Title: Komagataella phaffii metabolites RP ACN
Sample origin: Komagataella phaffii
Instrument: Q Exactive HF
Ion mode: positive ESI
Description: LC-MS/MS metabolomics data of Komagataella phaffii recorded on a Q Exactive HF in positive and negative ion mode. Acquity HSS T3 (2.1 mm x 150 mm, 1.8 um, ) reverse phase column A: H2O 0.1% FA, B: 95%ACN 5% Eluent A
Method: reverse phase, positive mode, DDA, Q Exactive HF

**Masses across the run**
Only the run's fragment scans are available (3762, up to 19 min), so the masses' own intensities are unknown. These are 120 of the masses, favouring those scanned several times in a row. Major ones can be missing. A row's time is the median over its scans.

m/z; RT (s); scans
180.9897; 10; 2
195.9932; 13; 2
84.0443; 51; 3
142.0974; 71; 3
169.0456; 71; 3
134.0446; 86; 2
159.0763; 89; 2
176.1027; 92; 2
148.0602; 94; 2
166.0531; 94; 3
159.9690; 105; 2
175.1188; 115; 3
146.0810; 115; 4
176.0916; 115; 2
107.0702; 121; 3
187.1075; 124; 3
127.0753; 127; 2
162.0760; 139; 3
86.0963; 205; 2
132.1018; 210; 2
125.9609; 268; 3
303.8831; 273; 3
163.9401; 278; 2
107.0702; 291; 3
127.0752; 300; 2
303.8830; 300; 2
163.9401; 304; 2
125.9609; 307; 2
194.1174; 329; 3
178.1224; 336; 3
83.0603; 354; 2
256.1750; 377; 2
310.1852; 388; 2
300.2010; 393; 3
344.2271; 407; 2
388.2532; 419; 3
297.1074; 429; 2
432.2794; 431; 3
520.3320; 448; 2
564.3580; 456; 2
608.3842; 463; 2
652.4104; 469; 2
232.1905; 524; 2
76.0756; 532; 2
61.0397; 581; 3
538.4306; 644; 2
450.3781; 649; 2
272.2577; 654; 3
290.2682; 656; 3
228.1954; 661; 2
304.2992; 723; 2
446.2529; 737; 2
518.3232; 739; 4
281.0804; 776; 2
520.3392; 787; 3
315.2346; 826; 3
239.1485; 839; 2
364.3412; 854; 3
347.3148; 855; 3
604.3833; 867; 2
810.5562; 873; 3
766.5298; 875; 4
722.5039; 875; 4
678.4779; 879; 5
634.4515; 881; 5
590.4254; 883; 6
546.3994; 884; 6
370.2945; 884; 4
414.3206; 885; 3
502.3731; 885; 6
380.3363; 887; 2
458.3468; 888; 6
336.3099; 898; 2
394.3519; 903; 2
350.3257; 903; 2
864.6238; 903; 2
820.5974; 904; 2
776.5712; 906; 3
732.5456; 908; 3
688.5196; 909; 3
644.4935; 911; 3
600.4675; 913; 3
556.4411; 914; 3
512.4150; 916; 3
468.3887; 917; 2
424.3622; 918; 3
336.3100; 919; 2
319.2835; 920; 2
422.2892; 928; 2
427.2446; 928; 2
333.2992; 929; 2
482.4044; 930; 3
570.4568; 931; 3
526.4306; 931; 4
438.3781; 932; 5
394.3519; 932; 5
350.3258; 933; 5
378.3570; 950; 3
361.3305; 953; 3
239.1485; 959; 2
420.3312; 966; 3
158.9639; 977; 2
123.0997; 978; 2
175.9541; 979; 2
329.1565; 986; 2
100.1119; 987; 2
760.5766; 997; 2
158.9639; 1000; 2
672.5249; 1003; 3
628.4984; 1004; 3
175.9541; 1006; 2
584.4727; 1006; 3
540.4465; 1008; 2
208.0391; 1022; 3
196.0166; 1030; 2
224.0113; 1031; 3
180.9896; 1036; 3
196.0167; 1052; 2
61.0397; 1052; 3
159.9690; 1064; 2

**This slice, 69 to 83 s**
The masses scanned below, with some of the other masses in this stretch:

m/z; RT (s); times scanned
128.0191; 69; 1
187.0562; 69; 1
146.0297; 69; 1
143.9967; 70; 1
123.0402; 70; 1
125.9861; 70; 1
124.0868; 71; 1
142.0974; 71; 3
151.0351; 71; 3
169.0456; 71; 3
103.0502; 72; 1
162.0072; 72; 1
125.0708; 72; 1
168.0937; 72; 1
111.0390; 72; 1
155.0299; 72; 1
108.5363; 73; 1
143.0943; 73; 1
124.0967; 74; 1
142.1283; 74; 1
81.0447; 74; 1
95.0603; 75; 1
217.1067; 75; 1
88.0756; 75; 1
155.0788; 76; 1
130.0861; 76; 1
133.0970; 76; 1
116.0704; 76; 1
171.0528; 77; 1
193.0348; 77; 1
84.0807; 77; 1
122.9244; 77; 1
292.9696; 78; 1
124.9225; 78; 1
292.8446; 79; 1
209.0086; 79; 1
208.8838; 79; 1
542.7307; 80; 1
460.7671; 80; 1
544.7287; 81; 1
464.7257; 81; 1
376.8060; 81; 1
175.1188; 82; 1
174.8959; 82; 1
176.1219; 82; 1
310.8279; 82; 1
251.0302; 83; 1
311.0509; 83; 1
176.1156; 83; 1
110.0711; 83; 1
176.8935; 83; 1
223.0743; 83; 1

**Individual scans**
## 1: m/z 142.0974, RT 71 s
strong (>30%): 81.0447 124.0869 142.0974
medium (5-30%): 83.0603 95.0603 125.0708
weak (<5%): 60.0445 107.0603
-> Histidinol, C6H11N3O, [M+H]+, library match (level 2). SMILES NC(CO)Cc1cnc[nH]1 No standard was run, so an isomer is possible. Compound class: Organonitrogen compounds.
Fragment ions:
m/z 142.0974 C6H12N3O+ (precursor)
m/z 125.0708 C6H9N2O+ (NH3 lost)
m/z 124.0869 C6H10N3+ (H2O lost)
m/z 107.0603 C6H7N2+ (H2O + NH3 lost)
m/z 95.0603 C5H7N2+ (CH5NO lost)
m/z 83.0603 C4H7N2+ (C2H5NO lost)
m/z 81.0447 C4H5N2+ (C2H7NO lost)
m/z 60.0445 C2H6NO+ (C4H6N2 lost)

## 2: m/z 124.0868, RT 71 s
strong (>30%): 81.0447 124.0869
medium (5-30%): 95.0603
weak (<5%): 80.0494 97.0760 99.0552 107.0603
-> Composition C6H10N3+; not identified further.
Fragment ions:
m/z 124.0869 C6H10N3+ (precursor)
m/z 107.0603 C6H7N2+ (NH3 lost)
m/z 95.0603 C5H7N2+ (CH3N lost)
m/z 81.0447 C4H5N2+ (C2H5N lost)

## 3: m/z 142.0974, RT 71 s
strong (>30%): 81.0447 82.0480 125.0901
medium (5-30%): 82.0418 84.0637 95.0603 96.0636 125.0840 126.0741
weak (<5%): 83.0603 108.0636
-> Best ion formula, uncertain: C6H12N3O+. Much of the strong signal is not assigned to this ion.

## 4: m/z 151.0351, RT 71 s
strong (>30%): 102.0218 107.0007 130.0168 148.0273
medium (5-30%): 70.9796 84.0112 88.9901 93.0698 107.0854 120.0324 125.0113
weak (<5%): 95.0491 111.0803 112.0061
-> No annotation.

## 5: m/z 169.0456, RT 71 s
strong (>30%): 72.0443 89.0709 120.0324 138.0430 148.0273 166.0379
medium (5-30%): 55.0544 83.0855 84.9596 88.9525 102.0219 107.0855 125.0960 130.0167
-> Likely magnesium adduct ion: MgC5H9N2O3+. A better scan would help confirm this.

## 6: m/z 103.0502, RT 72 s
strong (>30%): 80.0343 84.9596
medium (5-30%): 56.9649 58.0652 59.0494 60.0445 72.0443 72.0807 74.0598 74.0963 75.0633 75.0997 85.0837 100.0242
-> Best ion formula, uncertain: C3H7N2O2+.

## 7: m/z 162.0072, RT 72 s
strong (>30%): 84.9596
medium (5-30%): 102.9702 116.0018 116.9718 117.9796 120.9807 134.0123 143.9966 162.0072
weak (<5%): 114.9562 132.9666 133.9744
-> Reads as inorganic or metal-containing ion.

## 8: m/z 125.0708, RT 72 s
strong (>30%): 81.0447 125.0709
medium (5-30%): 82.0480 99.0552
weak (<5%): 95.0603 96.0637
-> Composition C6H9N2O+; not identified further.
Fragment ions:
m/z 125.0709 C6H9N2O+ (precursor)
m/z 99.0552 C4H7N2O+ (C2H2 lost)
m/z 81.0447 C4H5N2+ (C2H4O lost)

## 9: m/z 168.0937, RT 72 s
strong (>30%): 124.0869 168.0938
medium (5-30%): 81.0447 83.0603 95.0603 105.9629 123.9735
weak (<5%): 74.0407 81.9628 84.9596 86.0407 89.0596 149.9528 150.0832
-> Not annotated.

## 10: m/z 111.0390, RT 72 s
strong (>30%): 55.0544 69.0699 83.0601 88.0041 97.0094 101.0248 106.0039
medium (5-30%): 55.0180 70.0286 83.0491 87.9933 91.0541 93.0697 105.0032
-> No annotation.

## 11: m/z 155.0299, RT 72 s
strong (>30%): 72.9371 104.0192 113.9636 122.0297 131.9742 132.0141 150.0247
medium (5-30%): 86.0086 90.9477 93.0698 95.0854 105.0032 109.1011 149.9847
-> Unknown.

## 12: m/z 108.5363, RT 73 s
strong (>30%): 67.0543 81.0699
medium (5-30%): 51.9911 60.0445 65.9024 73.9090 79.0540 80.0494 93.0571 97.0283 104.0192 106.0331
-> Unknown.

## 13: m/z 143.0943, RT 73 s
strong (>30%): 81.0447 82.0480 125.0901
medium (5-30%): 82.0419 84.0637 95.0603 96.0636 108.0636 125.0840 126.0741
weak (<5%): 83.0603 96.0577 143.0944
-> Mass differences fit H2O to 125.0840. Small ions: 95.0603 C5H7N2+, 81.0447 C4H5N2+.

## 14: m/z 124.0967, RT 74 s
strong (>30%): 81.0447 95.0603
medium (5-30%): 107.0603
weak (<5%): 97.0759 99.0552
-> No annotation.

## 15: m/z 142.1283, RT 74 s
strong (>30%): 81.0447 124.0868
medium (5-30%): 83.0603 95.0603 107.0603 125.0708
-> Not annotated.

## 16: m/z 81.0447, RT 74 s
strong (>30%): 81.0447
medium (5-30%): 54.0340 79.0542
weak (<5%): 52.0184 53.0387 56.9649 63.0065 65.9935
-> Ion C4H5N2+, likely [M+H]+ of C4H4N2; structure open.

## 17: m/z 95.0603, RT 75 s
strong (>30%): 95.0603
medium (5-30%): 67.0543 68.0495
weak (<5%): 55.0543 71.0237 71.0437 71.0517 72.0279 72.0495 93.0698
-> Ion C5H7N2+, likely [M+H]+ of C5H6N2; structure open.

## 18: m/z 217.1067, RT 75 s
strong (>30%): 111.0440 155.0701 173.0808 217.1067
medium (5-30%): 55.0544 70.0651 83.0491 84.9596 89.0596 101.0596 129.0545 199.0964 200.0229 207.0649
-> Formula only (level 4): ion C10H17O5+; adduct uncertain.
Fragment ions:
m/z 217.1067 C10H17O5+ (precursor)
m/z 199.0964 C10H15O4+ (H2O lost)
m/z 173.0808 C8H13O4+ (C2H4O lost)
m/z 155.0701 C8H11O3+ (C2H6O2 lost)
m/z 129.0545 C6H9O3+ (C4H8O2 lost)
m/z 111.0440 C6H7O2+
m/z 101.0596 C5H9O2+
m/z 89.0596 C4H9O2+
m/z 83.0491 C5H7O+
m/z 55.0544 C4H7+

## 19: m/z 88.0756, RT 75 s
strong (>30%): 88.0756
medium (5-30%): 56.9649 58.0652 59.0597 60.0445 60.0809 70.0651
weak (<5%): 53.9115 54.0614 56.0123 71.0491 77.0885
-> Ion C4H10NO+, likely [M+H]+ of C4H9NO; structure open.
Fragment ions:
m/z 88.0756 C4H10NO+ (precursor)
m/z 71.0491 C4H7O+ (NH3 lost)
m/z 70.0651 C4H8N+ (H2O lost)
m/z 60.0809 C3H10N+ (CO lost)
m/z 60.0445 C2H6NO+ (C2H4 lost)
m/z 58.0652 C3H8N+ (CH2O lost)
Candidates for C4H9NO [M+H]+, with the chance of each:
Butyramide, CCCC(N)=O: 14%
Isobutyramide, CC(C)C(N)=O: 6%
Morpholine, C1COCCN1: 5%
3-ethylaziridin-2-ol, CCC1NC1O: 4%
not listed: 71%

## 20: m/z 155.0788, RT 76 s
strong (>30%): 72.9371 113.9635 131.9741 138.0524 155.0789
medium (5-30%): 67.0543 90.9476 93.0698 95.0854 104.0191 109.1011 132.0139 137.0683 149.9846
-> Composition C5H12N2NaO2+; not identified further. This ion alone may not settle the call. Much of the strong signal is not assigned to this ion.

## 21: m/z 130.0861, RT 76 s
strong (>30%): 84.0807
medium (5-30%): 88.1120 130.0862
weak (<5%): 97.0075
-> Ion C6H12NO2+, likely [M+H]+ of C6H11NO2; structure open. Class: Carboxylic acids and derivatives.
Fragment ions:
m/z 130.0862 C6H12NO2+ (precursor)
m/z 84.0807 C5H10N+ (CH2O2 lost)
Candidates for C6H11NO2 [M+H]+, with the chance of each:
Pipecolic acid, O=C(O)C1CCCCN1: 30%
not listed: 70%

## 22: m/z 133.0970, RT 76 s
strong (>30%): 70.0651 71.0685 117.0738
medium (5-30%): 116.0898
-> Ion C5H13N2O2+, likely [M+H]+ of C5H12N2O2; structure open. Much of the strong signal is not assigned to this ion.

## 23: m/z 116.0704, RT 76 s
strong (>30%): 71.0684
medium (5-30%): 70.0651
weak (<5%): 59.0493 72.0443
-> Elutes with scan 22, and together they fit one molecule, C5H12N2O2, as [M+H]+ there and [M+H-NH3]+ here. So this ion is probably C5H10NO2+.

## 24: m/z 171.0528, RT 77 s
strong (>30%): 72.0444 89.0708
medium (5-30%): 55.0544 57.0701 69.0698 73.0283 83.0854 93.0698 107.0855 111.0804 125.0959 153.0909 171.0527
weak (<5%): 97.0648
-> Elutes with scan 22, and the two masses fit one molecule, C5H12N2O2, as [M+H]+ there and [M+K]+ here. The ion is then C5H12KN2O2+.
Fragment ions:
m/z 171.0527 C5H12KN2O2+ (precursor)
m/z 89.0708 C3H9N2O+ (C2H3KO lost)
m/z 73.0283 C3H5O2+ (C2H7KN2 lost)
m/z 72.0444 C3H6NO+ (C2H6KNO lost)
m/z 69.0698 C5H9+
m/z 57.0701 C4H9+
m/z 55.0544 C4H7+

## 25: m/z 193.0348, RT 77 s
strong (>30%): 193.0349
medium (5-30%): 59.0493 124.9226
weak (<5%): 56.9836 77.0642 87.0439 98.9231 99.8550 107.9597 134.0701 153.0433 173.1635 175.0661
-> Small ions: 87.0439 C4H7O2+, 59.0493 C3H7O+.

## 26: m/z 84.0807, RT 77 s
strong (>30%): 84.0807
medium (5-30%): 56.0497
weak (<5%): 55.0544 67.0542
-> Composition C5H10N+; not identified further.
Fragment ions:
m/z 84.0807 C5H10N+ (precursor)
m/z 67.0542 C5H7+ (NH3 lost)
m/z 56.0497 C3H6N+ (C2H4 lost)
m/z 55.0544 C4H7+ (CH3N lost)

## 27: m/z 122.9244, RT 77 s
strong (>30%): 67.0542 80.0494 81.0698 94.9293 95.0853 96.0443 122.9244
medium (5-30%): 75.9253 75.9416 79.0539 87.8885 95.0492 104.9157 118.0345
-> Mass differences fit CO to 94.9293, H2O + NH3 to 87.8885.

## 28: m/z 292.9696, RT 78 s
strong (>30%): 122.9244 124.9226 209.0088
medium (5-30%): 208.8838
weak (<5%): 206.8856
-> Reads as inorganic or metal-containing ion.

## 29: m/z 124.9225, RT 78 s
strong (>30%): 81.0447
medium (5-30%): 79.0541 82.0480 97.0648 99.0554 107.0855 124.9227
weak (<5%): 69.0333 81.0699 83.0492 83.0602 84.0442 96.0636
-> Unassigned.

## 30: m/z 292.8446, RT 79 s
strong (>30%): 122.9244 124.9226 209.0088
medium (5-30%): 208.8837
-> Reads as inorganic or metal-containing ion.

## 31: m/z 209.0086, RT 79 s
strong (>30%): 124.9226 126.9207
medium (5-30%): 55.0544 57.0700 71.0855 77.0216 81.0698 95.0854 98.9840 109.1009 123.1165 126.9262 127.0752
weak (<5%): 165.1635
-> Not annotated.

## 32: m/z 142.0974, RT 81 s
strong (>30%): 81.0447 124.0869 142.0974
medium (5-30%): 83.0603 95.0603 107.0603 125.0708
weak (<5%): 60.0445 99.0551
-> Neutral formula C6H11N3O ([M+H]+); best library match Histidinol, SMILES NC(CO)Cc1cnc[nH]1. Stereochemistry is not determined. Class: Organic nitrogen compounds / Organonitrogen compounds.
Fragment ions:
m/z 142.0974 C6H12N3O+ (precursor)
m/z 125.0708 C6H9N2O+ (NH3 lost)
m/z 124.0869 C6H10N3+ (H2O lost)
m/z 107.0603 C6H7N2+ (H2O + NH3 lost)
m/z 99.0551 C4H7N2O+ (C2H5N lost)
m/z 95.0603 C5H7N2+ (CH5NO lost)
m/z 83.0603 C4H7N2+ (C2H5NO lost)
m/z 81.0447 C4H5N2+ (C2H7NO lost)
m/z 60.0445 C2H6NO+ (C4H6N2 lost)

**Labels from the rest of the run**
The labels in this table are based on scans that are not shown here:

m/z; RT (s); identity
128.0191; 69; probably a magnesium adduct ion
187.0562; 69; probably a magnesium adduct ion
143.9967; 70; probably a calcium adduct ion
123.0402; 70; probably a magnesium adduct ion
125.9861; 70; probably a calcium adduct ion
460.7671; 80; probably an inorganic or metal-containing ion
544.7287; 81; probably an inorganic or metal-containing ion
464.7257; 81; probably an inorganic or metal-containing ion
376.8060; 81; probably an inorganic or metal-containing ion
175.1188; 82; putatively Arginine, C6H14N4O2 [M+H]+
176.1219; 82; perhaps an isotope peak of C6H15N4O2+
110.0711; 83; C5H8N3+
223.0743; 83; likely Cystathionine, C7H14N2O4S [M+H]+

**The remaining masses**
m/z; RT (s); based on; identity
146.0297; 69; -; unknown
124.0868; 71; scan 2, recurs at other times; C6H10N3+ (perhaps background, or a peak's tail)
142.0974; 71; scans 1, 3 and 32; putatively Histidinol, C6H11N3O [M+H]+
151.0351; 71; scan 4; unknown
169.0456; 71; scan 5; probably a magnesium adduct ion
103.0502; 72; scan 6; tentatively C3H7N2O2+
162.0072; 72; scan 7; probably an inorganic or metal-containing ion
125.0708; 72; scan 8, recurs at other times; C6H9N2O+ (perhaps background, or a peak's tail)
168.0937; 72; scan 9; unknown
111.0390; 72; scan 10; unknown
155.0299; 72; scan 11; unknown
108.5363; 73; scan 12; unknown
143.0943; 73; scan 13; unknown
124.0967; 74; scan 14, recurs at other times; unknown (perhaps background, or a peak's tail)
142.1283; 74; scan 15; unknown
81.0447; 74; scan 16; probably C4H4N2 [M+H]+
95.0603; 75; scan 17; probably C5H6N2 [M+H]+
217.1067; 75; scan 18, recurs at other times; C10H17O5+ (perhaps background, or a peak's tail)
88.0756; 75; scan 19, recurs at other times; probably C4H9NO [M+H]+ (perhaps background, or a peak's tail)
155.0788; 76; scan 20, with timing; probably [M+Na]+ of the molecule that gives 171.0528 (C5H12N2O2)
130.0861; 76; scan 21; probably C6H11NO2 [M+H]+
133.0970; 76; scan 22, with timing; probably [M+NH4]+ of the molecule that gives 116.0704 (C5H9NO2)
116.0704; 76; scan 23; probably C5H9NO2 [M+H]+ (the spectrum may be mixed)
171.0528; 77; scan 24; probably C5H12N2O2 [M+K]+
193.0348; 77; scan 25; unknown
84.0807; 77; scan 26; C5H10N+
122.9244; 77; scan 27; unknown
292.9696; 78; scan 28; probably an inorganic or metal-containing ion
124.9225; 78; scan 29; unknown
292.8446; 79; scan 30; probably an inorganic or metal-containing ion
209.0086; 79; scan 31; unknown
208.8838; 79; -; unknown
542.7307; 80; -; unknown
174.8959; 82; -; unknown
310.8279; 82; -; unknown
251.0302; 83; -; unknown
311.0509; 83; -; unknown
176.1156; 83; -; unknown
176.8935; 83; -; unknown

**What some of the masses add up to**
- At 76 s, 2 masses probably come from one molecule, C5H9NO2: 116.0704 [M+H]+ and 133.0970 [M+NH4]+.
- At 77 s, 2 masses probably come from one molecule, C5H12N2O2: 171.0528 [M+K]+ and 155.0788 [M+Na]+.